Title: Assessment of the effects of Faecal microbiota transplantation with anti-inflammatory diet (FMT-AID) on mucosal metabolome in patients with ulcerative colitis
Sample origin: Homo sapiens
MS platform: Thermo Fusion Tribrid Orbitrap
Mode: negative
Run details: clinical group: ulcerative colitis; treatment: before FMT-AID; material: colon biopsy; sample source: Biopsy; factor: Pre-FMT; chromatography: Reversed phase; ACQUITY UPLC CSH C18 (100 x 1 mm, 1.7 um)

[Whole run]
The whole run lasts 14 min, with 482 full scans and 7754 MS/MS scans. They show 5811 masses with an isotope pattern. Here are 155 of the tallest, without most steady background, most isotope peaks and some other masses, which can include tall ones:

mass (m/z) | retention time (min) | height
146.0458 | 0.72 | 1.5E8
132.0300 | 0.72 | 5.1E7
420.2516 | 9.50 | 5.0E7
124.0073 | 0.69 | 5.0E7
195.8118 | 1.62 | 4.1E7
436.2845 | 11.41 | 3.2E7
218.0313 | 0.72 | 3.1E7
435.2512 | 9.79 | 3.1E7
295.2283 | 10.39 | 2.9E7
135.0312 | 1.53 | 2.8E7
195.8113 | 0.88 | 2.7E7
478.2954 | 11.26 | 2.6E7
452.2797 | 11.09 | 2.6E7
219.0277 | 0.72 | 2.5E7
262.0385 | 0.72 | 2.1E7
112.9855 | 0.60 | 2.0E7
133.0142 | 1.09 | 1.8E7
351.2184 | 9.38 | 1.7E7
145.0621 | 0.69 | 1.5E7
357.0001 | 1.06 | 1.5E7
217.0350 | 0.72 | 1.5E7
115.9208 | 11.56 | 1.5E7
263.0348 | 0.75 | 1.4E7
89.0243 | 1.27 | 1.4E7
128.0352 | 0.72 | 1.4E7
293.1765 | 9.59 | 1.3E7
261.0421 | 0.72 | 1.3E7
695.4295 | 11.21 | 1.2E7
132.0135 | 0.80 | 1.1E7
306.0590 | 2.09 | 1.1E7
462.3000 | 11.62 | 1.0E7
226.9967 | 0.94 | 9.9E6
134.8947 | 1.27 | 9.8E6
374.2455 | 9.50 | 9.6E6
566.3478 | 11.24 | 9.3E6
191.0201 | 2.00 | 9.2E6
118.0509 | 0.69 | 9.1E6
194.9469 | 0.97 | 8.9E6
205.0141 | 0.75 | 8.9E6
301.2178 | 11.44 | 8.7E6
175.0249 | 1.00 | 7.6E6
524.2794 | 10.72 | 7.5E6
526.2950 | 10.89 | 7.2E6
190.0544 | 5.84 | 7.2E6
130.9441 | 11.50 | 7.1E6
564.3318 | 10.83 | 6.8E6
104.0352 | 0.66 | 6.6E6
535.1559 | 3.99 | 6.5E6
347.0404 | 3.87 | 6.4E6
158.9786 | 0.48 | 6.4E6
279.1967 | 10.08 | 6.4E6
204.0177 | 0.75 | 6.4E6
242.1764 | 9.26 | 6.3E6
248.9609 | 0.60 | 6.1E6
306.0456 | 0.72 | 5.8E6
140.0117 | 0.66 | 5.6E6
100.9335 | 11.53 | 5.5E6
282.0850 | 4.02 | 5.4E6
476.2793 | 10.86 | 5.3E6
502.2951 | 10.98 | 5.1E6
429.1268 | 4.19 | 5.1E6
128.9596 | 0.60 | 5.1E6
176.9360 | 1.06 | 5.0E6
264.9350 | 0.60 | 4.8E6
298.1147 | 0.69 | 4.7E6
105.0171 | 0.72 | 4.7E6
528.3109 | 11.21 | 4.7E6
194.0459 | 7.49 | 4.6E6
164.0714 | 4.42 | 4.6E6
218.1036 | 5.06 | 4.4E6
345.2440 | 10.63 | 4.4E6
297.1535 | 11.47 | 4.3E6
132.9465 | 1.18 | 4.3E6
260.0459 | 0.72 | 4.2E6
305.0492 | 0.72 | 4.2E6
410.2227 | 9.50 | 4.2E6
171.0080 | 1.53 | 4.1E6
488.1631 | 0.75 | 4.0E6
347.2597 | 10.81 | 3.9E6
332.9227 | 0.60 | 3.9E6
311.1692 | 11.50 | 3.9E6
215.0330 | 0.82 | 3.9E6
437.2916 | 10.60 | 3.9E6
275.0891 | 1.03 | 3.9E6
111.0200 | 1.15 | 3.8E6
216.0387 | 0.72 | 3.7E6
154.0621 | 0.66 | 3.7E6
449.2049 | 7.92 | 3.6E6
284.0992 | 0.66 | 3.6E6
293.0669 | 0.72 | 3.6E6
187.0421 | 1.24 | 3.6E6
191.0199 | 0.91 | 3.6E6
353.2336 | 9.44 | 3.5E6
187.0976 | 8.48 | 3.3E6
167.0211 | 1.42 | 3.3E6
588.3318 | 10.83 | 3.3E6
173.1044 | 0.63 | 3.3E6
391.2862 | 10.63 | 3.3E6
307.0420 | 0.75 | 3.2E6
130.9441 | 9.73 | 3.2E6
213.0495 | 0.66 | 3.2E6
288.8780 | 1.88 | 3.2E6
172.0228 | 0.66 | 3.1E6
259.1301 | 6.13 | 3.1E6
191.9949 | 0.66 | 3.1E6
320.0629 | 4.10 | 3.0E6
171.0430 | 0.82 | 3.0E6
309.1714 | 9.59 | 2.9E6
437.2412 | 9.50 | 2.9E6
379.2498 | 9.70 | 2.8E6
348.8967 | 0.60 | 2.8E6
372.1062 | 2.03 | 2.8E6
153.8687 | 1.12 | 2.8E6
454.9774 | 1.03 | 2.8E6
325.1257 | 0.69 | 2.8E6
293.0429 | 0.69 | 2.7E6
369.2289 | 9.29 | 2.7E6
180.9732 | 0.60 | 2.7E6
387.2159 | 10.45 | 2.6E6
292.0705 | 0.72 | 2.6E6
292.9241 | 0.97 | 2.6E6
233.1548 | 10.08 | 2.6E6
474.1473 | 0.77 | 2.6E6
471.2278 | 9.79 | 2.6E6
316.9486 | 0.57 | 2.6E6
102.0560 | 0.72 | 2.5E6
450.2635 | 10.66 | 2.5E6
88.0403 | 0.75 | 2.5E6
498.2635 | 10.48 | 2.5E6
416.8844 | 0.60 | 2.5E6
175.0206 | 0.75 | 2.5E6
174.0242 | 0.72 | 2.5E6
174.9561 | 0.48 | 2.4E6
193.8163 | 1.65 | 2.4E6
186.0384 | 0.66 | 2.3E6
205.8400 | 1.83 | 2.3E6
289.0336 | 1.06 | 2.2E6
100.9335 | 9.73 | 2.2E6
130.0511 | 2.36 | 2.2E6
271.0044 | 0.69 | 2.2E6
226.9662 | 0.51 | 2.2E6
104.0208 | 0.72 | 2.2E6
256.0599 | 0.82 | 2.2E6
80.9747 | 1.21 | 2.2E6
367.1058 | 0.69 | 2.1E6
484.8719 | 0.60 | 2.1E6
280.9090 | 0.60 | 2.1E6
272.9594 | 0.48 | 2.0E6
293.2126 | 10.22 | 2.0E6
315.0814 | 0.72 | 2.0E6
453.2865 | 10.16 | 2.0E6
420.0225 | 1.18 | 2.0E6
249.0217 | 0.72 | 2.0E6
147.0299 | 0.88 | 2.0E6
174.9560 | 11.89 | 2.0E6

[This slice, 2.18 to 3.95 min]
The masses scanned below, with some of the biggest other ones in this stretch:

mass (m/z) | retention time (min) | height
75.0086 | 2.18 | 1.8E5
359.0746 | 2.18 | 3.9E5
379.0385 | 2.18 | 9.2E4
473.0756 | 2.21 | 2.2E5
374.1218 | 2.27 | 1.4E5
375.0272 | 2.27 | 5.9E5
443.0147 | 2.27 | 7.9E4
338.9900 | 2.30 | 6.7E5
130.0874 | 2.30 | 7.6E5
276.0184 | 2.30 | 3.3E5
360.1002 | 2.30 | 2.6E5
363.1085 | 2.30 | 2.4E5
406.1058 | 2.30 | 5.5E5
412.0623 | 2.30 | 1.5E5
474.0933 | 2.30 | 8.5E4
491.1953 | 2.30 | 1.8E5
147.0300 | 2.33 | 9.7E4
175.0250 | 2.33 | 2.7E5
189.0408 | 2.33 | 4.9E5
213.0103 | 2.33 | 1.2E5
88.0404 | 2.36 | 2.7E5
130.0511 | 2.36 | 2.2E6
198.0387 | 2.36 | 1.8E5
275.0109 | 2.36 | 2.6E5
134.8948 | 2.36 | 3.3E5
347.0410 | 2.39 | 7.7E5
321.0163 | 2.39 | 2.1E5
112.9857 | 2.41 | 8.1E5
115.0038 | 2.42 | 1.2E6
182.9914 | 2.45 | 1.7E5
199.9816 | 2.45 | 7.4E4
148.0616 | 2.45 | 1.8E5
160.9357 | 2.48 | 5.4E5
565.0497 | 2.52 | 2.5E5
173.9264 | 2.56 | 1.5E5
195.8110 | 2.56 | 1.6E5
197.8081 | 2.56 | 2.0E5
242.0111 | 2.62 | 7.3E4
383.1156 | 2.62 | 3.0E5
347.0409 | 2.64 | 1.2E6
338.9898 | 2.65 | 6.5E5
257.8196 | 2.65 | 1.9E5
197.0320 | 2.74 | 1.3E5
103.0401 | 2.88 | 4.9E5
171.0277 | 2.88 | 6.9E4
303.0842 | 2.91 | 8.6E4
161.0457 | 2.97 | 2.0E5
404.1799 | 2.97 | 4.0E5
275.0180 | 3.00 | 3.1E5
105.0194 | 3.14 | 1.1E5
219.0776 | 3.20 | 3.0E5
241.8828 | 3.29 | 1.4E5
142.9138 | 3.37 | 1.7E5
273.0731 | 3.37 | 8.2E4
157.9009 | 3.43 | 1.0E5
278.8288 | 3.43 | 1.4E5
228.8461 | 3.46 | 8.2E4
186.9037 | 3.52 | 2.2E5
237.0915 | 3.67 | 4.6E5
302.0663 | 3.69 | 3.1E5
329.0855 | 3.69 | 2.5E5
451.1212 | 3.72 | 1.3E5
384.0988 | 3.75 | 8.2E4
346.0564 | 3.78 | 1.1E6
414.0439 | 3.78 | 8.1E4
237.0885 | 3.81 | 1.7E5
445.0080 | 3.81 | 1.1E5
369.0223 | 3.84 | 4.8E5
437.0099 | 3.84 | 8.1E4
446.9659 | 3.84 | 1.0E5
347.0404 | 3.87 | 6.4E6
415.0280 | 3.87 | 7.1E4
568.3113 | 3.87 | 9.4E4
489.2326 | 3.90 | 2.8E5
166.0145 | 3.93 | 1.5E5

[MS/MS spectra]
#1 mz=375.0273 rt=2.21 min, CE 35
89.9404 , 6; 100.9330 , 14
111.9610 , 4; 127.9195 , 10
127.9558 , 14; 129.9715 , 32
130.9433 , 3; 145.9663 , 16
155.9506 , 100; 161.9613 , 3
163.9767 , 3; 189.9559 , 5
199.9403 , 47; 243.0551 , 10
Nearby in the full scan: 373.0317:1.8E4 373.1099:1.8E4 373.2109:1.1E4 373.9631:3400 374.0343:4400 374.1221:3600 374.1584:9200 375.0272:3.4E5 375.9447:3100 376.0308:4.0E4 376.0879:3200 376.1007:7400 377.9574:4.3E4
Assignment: Reads as inorganic or metal-containing ion.

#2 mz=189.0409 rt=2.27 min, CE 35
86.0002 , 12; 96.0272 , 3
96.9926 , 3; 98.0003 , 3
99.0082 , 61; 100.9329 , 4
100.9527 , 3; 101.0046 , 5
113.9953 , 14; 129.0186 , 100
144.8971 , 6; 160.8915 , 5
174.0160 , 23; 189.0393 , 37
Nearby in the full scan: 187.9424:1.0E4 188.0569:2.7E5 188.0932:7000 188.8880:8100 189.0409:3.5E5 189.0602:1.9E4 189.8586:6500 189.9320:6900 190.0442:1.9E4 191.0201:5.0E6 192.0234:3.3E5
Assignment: Ion formula C7H9O6-; adduct and structure open.
Peaks:
- 189.0393 = C7H9O6- (precursor)
- 174.0160 = C6H6O6-•
- 129.0186 = C5H5O4- (C2H4O2 lost)
- 113.9953 = C4H2O4-•
- 99.0082 = C4H3O3- (C3H6O3 lost)

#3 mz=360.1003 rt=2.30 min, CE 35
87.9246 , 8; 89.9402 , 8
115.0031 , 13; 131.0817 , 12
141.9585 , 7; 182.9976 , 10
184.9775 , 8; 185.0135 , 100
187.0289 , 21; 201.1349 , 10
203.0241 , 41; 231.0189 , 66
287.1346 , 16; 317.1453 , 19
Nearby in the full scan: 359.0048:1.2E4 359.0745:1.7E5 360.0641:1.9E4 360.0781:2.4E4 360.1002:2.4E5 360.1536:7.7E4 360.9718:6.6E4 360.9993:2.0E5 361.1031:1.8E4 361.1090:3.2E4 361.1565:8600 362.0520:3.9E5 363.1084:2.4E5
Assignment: No annotation.

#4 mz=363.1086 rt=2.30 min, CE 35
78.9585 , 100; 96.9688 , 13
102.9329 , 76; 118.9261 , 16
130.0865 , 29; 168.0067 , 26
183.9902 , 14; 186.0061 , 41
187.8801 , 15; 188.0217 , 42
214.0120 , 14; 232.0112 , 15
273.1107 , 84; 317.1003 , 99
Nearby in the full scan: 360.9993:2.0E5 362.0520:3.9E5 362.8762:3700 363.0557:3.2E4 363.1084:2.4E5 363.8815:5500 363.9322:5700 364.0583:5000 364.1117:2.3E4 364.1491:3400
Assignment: Candidate ion formulas, none certain: C12H20N4O7P-, score 0.10. Precursor loses CH2O2 to 317.1003.

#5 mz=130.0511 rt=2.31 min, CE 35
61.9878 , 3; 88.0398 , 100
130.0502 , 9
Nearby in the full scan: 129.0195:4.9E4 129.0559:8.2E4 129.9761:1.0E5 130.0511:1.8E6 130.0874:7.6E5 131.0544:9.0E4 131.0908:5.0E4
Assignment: Ion formula C5H8NO3-; adduct and structure open. Class: Carboxylic acids and derivatives. May be an in-source fragment.
Peaks:
- 130.0502 = C5H8NO3- (precursor)
- 88.0398 = C3H6NO2- (C2H2O lost)

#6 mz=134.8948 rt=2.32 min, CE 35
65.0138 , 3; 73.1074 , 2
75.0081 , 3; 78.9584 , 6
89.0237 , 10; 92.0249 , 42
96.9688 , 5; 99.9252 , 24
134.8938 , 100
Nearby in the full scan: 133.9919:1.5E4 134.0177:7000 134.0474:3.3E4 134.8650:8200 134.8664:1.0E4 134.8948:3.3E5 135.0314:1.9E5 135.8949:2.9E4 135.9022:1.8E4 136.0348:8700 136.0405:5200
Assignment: Unassigned.

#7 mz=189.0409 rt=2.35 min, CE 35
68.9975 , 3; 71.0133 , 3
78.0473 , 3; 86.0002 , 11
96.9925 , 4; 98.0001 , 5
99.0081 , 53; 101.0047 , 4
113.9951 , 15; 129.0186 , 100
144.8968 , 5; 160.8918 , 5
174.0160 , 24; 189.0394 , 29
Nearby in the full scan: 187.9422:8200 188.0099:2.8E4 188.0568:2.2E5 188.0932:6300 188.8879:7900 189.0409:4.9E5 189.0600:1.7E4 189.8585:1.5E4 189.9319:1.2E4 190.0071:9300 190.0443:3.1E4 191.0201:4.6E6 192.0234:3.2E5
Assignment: Ion formula C7H9O6-; adduct and structure open.
Peaks:
- 189.0394 = C7H9O6- (precursor)
- 174.0160 = C6H6O6-•
- 129.0186 = C5H5O4- (C2H4O2 lost)
- 113.9951 = C4H2O4-•
- 99.0081 = C4H3O3- (C3H6O3 lost)
- 96.9925 = C4HO3- (C3H8O3 lost)

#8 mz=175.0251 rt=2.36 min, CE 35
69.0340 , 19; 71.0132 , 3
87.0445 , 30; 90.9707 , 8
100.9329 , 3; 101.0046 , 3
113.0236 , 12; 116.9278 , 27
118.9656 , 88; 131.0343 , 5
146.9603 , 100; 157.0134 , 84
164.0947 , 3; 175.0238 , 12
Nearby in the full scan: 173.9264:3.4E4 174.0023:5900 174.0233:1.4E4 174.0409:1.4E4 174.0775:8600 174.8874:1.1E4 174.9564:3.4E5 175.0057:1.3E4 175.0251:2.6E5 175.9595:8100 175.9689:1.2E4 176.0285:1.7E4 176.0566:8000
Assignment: Ion formula C6H7O6-; adduct and structure open. Much of the strong signal is not assigned to this ion. The spectrum may be mixed.

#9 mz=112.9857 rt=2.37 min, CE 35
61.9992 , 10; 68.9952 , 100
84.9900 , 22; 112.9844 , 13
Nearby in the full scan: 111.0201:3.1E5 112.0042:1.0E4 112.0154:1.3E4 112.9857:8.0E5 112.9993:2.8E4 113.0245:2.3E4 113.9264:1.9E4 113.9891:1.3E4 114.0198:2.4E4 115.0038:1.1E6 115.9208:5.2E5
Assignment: Ion formula C2F3O2-; adduct and structure open.
Peaks:
- 112.9844 = C2F3O2- (precursor)
- 84.9900 = CF3O- (CO lost)
- 68.9952 = CF3- (CO2 lost)

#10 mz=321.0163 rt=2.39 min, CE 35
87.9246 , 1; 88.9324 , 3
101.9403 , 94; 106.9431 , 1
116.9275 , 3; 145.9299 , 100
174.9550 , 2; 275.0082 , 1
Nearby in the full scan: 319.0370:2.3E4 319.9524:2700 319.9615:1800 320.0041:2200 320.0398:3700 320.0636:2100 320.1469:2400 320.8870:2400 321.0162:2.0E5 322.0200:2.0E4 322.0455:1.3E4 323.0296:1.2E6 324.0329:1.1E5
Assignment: Reads as inorganic or metal-containing ion.

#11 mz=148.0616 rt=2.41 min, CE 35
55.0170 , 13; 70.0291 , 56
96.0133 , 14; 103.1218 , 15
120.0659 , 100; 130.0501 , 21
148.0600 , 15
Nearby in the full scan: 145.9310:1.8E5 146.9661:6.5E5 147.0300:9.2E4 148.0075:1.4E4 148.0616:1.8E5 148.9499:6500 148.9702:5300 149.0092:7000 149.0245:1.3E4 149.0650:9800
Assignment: Tentative composition C5H10NO4-.
Candidates for C5H11NO4 [M-H]-, with the chance of each:
- 36% N-[1,3-dihydroxy-2-(hydroxymethyl)propan-2-yl]formamide, O=CNC(CO)(CO)CO
- 10% N-(2,3,4-trihydroxybutyl)formamide, O=CNCC(O)C(O)CO
- 4% N-(1,3,4-trihydroxybutan-2-yl)formamide, O=CNC(CO)C(O)CO
- 50% something else
Peaks:
- 148.0600 = C5H10NO4- (precursor)
- 130.0501 = C5H8NO3- (H2O lost)
- 120.0659 = C4H10NO3- (CO lost)
- 70.0291 = C3H4NO- (C2H6O3 lost)

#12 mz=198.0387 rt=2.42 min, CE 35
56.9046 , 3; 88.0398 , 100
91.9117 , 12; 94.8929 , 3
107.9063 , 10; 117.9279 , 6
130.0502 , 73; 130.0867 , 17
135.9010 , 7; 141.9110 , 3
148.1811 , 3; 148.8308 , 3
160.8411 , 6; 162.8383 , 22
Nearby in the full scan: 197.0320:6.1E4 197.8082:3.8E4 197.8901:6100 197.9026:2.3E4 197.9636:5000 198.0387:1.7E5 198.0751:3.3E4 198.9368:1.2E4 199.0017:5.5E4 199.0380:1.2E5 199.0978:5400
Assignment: Ion formula C6H9NNaO5-; adduct and structure open. Class: Carboxylic acids and derivatives. This ion alone may not settle the call.
Peaks:
- 130.0502 = C5H8NO3- (CHNaO2 lost)
- 88.0398 = C3H6NO2-

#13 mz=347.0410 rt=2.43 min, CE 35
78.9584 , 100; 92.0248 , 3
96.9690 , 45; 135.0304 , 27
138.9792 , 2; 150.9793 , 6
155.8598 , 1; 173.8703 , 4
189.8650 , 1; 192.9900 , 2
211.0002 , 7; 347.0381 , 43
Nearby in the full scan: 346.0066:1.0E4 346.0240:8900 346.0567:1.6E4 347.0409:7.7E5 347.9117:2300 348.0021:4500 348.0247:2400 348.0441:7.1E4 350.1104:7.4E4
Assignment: Inosine-5'-monophosphate, C10H13N4O8P, [M-H]-, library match (level 2). SMILES O=c1[nH]cnc2c1ncn2C1OC(COP(=O)(O)O)C(O)C1O. Compound class: Nucleosides, nucleotides, and analogues > Purine nucleotides.
Peaks:
- 347.0381 = C10H12N4O8P- (precursor)
- 211.0002 = C5H8O7P-
- 150.9793 = C3H4O5P-
- 138.9792 = C2H4O5P-
- 135.0304 = C5H3N4O-
- 96.9690 = H2O4P- dihydrogen phosphate
- 92.0248 = C4H2N3-
- 78.9584 = O3P- metaphosphate

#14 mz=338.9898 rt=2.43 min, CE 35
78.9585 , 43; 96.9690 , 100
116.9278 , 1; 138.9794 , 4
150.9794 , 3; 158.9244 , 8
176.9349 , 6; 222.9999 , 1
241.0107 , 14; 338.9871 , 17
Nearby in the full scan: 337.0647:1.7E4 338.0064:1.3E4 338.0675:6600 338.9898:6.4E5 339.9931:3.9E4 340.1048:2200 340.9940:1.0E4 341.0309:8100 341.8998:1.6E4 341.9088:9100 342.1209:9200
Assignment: C6H13O12P2-; most likely C6H14O12P2 as [M-H]-. No structure assigned. Class: Organooxygen compounds.
Peaks:
- 338.9871 = C6H13O12P2- (precursor)
- 241.0107 = C6H10O8P- (H3PO4 lost)
- 138.9794 = C2H4O5P-
- 96.9690 = H2O4P-
- 78.9585 = O3P-

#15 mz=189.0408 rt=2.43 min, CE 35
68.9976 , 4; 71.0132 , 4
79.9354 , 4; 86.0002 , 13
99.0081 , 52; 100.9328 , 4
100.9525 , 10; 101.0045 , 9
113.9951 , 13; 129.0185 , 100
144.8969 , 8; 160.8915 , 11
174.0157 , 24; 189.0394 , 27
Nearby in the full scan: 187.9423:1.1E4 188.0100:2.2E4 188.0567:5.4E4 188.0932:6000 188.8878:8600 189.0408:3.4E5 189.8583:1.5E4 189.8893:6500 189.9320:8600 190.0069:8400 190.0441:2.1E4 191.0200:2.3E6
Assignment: Ion formula C7H9O6-; adduct and structure open.
Peaks:
- 189.0394 = C7H9O6- (precursor)
- 174.0157 = C6H6O6-•
- 129.0185 = C5H5O4- (C2H4O2 lost)
- 113.9951 = C4H2O4-•
- 99.0081 = C4H3O3- (C3H6O3 lost)
- 71.0132 = C3H3O2-
- 68.9976 = C3HO2-

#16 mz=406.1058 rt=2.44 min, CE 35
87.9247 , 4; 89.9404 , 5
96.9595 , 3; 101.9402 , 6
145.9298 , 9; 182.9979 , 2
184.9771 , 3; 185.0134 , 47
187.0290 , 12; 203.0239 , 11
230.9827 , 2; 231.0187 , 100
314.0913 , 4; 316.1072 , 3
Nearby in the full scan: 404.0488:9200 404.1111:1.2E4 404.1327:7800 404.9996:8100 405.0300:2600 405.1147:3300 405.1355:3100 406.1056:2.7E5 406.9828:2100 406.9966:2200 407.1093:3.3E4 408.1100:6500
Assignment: Precursor ion composition C16H19F3N3O4S-; no structure assigned.
Peaks:
- 314.0913 = C14H15F3N3S- (C2H4O4 lost)
- 231.0187 = C9H6F3N2S-
- 185.0134 = C7H7NO3S-•

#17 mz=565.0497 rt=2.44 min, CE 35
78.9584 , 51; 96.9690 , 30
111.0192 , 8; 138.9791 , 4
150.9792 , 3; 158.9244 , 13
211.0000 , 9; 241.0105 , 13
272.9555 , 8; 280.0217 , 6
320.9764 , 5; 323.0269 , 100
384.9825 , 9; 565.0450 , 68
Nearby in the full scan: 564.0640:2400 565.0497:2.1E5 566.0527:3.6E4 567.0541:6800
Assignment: Neutral formula C15H24N2O17P2 ([M-H]-); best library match Uridine diphosphate glucose, SMILES C1(OP(=O)(O)OP(=O)(O)OCC2OC(n3ccc(O)nc3=O)C(O)C2O)OC(CO)C(O)C(O)C1O. Isomers are not excluded. Compound class: Pyrimidine nucleotides.
Peaks:
- 565.0450 = C15H23N2O17P2- (precursor)
- 384.9825 = C9H11N2O11P2-
- 323.0269 = C9H12N2O9P-
- 320.9764 = C6H11O11P2-
- 280.0217 = C8H11NO8P-
- 272.9555 = C5H7O9P2-
- 241.0105 = C6H10O8P-
- 211.0000 = C5H8O7P-
- 150.9792 = C3H4O5P-
- 138.9791 = C2H4O5P-
- 111.0192 = C4H3N2O2-
- 96.9690 = H2O4P-
- 78.9584 = O3P-

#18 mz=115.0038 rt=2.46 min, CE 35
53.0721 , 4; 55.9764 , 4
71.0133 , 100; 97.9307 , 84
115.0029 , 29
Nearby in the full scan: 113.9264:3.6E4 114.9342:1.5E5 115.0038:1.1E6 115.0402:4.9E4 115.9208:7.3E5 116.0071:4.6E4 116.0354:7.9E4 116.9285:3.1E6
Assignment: Ion formula C4H3O4-; adduct and structure open. May be an in-source fragment.
Peaks:
- 115.0029 = C4H3O4- (precursor)
- 71.0133 = C3H3O2- (CO2 lost)

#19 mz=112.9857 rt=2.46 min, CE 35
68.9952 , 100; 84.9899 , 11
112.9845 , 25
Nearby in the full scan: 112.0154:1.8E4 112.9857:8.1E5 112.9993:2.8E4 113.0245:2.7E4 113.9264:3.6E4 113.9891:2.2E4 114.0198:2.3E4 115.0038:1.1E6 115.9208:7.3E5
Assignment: Ion formula C2F3O2-; adduct and structure open.
Peaks:
- 112.9845 = C2F3O2- (precursor)
- 84.9899 = CF3O- (CO lost)
- 68.9952 = CF3- (CO2 lost)

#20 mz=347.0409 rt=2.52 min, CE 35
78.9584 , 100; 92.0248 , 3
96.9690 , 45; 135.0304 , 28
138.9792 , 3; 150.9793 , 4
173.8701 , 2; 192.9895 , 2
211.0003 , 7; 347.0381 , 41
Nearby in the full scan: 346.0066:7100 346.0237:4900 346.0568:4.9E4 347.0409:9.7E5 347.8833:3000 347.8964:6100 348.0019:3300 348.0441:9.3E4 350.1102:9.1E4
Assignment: [M-H]- of Inosine-5'-monophosphate (C10H13N4O8P); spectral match. OP(=O)(O)OCC1OC(n2cnc3c(=O)[nH]cnc32)C(O)C1O. Compound class: Nucleosides, nucleotides, and analogues / Purine nucleotides.
Peaks:
- 347.0381 = C10H12N4O8P- (precursor)
- 211.0003 = C5H8O7P-
- 192.9895 = C5H6O6P-
- 150.9793 = C3H4O5P-
- 138.9792 = C2H4O5P-
- 135.0304 = C5H3N4O-
- 96.9690 = H2O4P- dihydrogen phosphate
- 92.0248 = C4H2N3-
- 78.9584 = O3P- metaphosphate

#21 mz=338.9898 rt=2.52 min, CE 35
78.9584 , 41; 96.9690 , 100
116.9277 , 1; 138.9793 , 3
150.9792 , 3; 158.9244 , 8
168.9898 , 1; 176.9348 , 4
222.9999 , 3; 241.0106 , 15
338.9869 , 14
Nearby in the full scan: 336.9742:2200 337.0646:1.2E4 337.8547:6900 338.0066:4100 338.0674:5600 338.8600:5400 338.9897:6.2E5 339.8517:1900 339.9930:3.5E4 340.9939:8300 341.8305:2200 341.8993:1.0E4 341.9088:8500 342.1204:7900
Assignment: C6H13O12P2-; most likely C6H14O12P2 as [M-H]-. No structure assigned. Class: Organooxygen compounds.
Peaks:
- 338.9869 = C6H13O12P2- (precursor)
- 241.0106 = C6H10O8P- (H3PO4 lost)
- 96.9690 = H2O4P-
- 78.9584 = O3P-

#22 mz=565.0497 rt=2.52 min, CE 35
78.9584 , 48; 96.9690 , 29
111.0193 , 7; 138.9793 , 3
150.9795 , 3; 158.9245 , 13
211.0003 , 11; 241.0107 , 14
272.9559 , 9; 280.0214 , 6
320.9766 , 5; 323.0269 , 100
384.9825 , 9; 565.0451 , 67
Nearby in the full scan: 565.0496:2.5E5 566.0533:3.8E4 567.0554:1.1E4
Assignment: C15H24N2O17P2, seen as [M-H]-. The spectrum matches Uridine diphosphate glucose, O=c1nc(O)ccn1C1OC(COP(=O)(O)OP(=O)(O)OC2OC(CO)C(O)C(O)C2O)C(O)C1O (MSI level 2). A positional isomer or stereoisomer could give the same spectrum. (Pyrimidine nucleotides).
Peaks:
- 565.0451 = C15H23N2O17P2- (precursor)
- 384.9825 = C9H11N2O11P2-
- 323.0269 = C9H12N2O9P-
- 320.9766 = C6H11O11P2-
- 280.0214 = C8H11NO8P-
- 241.0107 = C6H10O8P-
- 211.0003 = C5H8O7P-
- 150.9795 = C3H4O5P-
- 138.9793 = C2H4O5P-
- 111.0193 = C4H3N2O2-
- 96.9690 = H2O4P-
- 78.9584 = O3P-

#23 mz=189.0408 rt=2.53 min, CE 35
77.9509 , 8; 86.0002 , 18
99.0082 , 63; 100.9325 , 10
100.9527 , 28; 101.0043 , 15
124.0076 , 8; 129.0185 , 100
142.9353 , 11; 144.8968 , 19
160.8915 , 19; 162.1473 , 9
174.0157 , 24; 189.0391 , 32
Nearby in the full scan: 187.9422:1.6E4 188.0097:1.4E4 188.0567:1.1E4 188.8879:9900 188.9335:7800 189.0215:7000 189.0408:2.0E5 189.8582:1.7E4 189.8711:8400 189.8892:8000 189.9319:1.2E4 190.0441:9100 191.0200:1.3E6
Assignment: Ion formula C7H9O6-; adduct and structure open.
Peaks:
- 189.0391 = C7H9O6- (precursor)
- 174.0157 = C6H6O6-•
- 129.0185 = C5H5O4- (C2H4O2 lost)
- 99.0082 = C4H3O3- (C3H6O3 lost)

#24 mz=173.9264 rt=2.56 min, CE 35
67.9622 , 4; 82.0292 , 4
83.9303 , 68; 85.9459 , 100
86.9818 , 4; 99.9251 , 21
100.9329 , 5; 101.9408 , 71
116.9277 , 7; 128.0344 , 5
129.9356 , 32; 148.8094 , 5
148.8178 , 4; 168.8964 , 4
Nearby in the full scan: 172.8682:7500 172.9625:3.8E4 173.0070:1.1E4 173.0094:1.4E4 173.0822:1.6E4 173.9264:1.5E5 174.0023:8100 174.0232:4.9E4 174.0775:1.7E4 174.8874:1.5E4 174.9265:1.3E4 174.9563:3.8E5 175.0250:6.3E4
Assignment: Reads as inorganic or metal-containing ion.

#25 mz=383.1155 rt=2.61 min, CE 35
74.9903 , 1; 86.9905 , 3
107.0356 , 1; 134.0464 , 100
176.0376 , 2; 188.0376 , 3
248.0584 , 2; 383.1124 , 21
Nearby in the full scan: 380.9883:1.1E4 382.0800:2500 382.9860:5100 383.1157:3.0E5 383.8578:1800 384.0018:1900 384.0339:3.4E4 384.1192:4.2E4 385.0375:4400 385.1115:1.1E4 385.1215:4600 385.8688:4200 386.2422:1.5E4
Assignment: Level 2: S-adenosylhomocysteine | C14H20N6O5S | [M-H]- | Nc1ncnc2c1ncn2C1OC(CSCCC(N)C(=O)O)C(O)C1O. (Nucleosides, nucleotides, and analogues / 5-deoxyribonucleosides).
Peaks:
- 383.1124 = C14H19N6O5S- (precursor)
- 248.0584 = C9H14NO5S-
- 188.0376 = C7H10NO3S-
- 176.0376 = C6H10NO3S-
- 134.0464 = C5H4N5- deprotonated adenine
- 107.0356 = C4H3N4-
- 86.9905 = C3H3OS-
- 74.9903 = C2H3OS-

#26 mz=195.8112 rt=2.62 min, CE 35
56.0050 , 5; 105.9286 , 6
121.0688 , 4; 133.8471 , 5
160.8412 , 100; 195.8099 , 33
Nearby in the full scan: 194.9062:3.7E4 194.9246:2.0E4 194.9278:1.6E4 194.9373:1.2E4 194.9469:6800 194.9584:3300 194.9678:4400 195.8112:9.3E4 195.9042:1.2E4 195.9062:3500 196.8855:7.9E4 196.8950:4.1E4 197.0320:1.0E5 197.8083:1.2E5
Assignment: Reads as inorganic or metal-containing ion.

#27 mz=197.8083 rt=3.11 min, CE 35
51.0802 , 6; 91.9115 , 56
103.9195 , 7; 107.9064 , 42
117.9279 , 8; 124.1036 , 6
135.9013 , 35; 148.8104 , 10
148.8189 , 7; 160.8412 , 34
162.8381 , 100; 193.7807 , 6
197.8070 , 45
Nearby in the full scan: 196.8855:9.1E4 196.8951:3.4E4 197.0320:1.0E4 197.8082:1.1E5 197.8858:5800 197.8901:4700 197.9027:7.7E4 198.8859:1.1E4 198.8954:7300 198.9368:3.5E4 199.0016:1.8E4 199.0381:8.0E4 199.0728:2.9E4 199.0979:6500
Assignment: Reads as inorganic or metal-containing ion.

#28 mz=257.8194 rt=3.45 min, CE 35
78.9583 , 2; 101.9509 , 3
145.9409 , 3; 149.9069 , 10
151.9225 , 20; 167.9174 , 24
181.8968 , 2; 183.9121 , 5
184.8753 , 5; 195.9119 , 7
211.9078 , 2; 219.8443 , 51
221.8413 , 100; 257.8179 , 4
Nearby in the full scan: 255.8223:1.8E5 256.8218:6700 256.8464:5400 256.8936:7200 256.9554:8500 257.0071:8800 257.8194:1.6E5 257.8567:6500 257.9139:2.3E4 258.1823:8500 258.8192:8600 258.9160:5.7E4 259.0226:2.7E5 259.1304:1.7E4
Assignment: Reads as inorganic or metal-containing ion.

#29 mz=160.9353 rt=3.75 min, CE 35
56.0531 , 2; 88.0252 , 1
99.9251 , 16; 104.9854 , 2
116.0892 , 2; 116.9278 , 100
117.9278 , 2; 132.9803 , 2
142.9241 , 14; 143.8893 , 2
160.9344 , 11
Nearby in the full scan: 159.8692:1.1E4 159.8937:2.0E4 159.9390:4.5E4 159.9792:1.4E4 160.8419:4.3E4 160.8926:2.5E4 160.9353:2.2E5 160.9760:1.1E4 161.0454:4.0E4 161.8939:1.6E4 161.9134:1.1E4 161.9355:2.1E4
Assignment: Reads as inorganic or metal-containing ion.

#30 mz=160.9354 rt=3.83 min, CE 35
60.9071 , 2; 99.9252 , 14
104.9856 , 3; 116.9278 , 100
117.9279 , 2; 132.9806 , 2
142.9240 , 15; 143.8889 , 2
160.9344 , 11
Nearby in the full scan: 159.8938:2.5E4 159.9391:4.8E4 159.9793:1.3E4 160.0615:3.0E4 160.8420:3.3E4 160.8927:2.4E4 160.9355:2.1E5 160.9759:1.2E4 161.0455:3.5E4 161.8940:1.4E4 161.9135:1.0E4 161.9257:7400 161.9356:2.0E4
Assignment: Reads as inorganic or metal-containing ion.

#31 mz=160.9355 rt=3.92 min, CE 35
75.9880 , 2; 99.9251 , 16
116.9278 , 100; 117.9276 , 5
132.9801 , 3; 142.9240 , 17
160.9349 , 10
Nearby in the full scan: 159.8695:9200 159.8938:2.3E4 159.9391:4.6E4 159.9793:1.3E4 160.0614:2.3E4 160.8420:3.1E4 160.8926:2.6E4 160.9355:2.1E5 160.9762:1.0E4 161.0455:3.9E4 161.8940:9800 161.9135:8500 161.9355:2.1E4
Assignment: Reads as inorganic or metal-containing ion.

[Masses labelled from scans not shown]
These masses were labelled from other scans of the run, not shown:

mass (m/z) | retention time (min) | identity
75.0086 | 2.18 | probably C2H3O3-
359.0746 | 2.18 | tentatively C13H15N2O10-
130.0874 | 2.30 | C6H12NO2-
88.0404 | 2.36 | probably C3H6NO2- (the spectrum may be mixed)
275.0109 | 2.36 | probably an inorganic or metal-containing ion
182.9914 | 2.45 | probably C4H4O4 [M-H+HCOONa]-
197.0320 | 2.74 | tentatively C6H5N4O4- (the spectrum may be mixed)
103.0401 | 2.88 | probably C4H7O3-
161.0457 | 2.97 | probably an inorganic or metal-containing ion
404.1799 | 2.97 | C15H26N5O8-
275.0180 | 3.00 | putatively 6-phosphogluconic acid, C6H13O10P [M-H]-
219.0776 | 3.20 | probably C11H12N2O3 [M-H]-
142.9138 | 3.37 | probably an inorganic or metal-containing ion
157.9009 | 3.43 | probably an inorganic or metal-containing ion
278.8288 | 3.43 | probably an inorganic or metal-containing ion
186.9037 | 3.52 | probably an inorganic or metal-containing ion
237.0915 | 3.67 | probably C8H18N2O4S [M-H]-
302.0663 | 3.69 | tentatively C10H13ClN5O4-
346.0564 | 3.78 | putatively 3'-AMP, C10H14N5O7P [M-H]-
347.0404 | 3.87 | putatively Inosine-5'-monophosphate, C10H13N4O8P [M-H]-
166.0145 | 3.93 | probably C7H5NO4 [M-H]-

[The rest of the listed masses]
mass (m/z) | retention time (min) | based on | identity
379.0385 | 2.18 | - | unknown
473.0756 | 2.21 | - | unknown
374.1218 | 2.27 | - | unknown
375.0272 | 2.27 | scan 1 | probably an inorganic or metal-containing ion
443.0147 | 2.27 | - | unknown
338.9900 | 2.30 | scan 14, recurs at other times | probably C6H14O12P2 [M-H]- (perhaps background, or a peak's tail)
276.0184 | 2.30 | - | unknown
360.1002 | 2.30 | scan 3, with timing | probably [M-H]- of the molecule that gives 406.1058 (C15H18F3N3O2S)
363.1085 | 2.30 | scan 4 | unknown
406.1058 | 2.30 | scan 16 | C16H19F3N3O4S-, which with 360.1002 and 474.0933 fits [M+HCOO]- of C15H18F3N3O2S
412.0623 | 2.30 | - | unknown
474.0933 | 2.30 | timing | probably [M+HCOO+HCOONa]- of the molecule that gives 406.1058 (C15H18F3N3O2S)
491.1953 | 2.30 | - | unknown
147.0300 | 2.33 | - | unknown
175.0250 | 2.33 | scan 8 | probably C6H7O6- (the spectrum may be mixed)
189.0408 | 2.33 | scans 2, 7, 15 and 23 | C7H9O6-
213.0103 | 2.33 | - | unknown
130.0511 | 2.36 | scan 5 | C5H8NO3-
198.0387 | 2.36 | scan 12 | probably C6H9NNaO5-
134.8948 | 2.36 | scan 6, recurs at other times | unknown (perhaps background, or a peak's tail)
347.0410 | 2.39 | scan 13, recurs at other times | putatively Inosine-5'-monophosphate, C10H13N4O8P [M-H]- (perhaps background, or a peak's tail)
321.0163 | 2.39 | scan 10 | probably an inorganic or metal-containing ion
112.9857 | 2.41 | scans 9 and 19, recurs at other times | C2F3O2- (perhaps background, or a peak's tail)
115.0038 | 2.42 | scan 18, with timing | probably [M-H]- of the molecule that gives 182.9914 (C4H4O4)
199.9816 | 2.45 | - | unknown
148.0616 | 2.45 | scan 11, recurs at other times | tentatively C5H10NO4- (perhaps background, or a peak's tail)
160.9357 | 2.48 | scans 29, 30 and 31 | probably an inorganic or metal-containing ion
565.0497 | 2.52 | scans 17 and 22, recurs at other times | putatively Uridine diphosphate glucose or an isomer, C15H24N2O17P2 [M-H]- (perhaps background, or a peak's tail)
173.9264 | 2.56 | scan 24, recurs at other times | probably an inorganic or metal-containing ion (perhaps background, or a peak's tail)
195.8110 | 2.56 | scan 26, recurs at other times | probably an inorganic or metal-containing ion (perhaps background, or a peak's tail)
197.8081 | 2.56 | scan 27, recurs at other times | probably an inorganic or metal-containing ion (perhaps background, or a peak's tail)
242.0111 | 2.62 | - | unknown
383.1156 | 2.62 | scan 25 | putatively S-adenosylhomocysteine, C14H20N6O5S [M-H]-
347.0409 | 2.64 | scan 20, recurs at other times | putatively Inosine-5'-monophosphate, C10H13N4O8P [M-H]- (perhaps background, or a peak's tail)
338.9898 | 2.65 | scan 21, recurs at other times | probably C6H14O12P2 [M-H]- (perhaps background, or a peak's tail)
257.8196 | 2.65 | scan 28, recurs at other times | probably an inorganic or metal-containing ion (perhaps background, or a peak's tail)
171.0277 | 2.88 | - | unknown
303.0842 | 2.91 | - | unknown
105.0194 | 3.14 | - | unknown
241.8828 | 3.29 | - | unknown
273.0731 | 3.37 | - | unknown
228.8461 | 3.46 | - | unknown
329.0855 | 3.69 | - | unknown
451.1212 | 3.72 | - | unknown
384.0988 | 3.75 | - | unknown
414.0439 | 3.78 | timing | probably [M-H+HCOONa]- of the molecule that gives 346.0564 (putatively 3'-AMP)
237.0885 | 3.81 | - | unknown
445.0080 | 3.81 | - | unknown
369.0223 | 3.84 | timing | probably [M+Na-2H]- of the molecule that gives 347.0404 (putatively Inosine-5'-monophosphate)
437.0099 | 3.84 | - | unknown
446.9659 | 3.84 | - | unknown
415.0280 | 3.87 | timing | probably [M-H+HCOONa]- of the molecule that gives 347.0404 (putatively Inosine-5'-monophosphate)
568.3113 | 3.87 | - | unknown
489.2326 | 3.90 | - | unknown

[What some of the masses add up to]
- At 2.30 min, 3 masses probably come from one molecule, C15H18F3N3O2S: 406.1058 [M+HCOO]-, 360.1002 [M-H]- and 474.0933 [M+HCOO+HCOONa]-.
- At 2.45 min, 2 masses probably come from one molecule, C4H4O4: 182.9914 [M-H+HCOONa]- and 115.0038 [M-H]-.
- At 3.78 min, 2 masses probably come from one molecule, putatively 3'-AMP (C10H14N5O7P): 346.0564 [M-H]- and 414.0439 [M-H+HCOONa]-.
- At 3.87 min, 3 masses probably come from one molecule, putatively Inosine-5'-monophosphate (C10H13N4O8P): 347.0404 [M-H]-, 369.0223 [M+Na-2H]- and 415.0280 [M-H+HCOONa]-.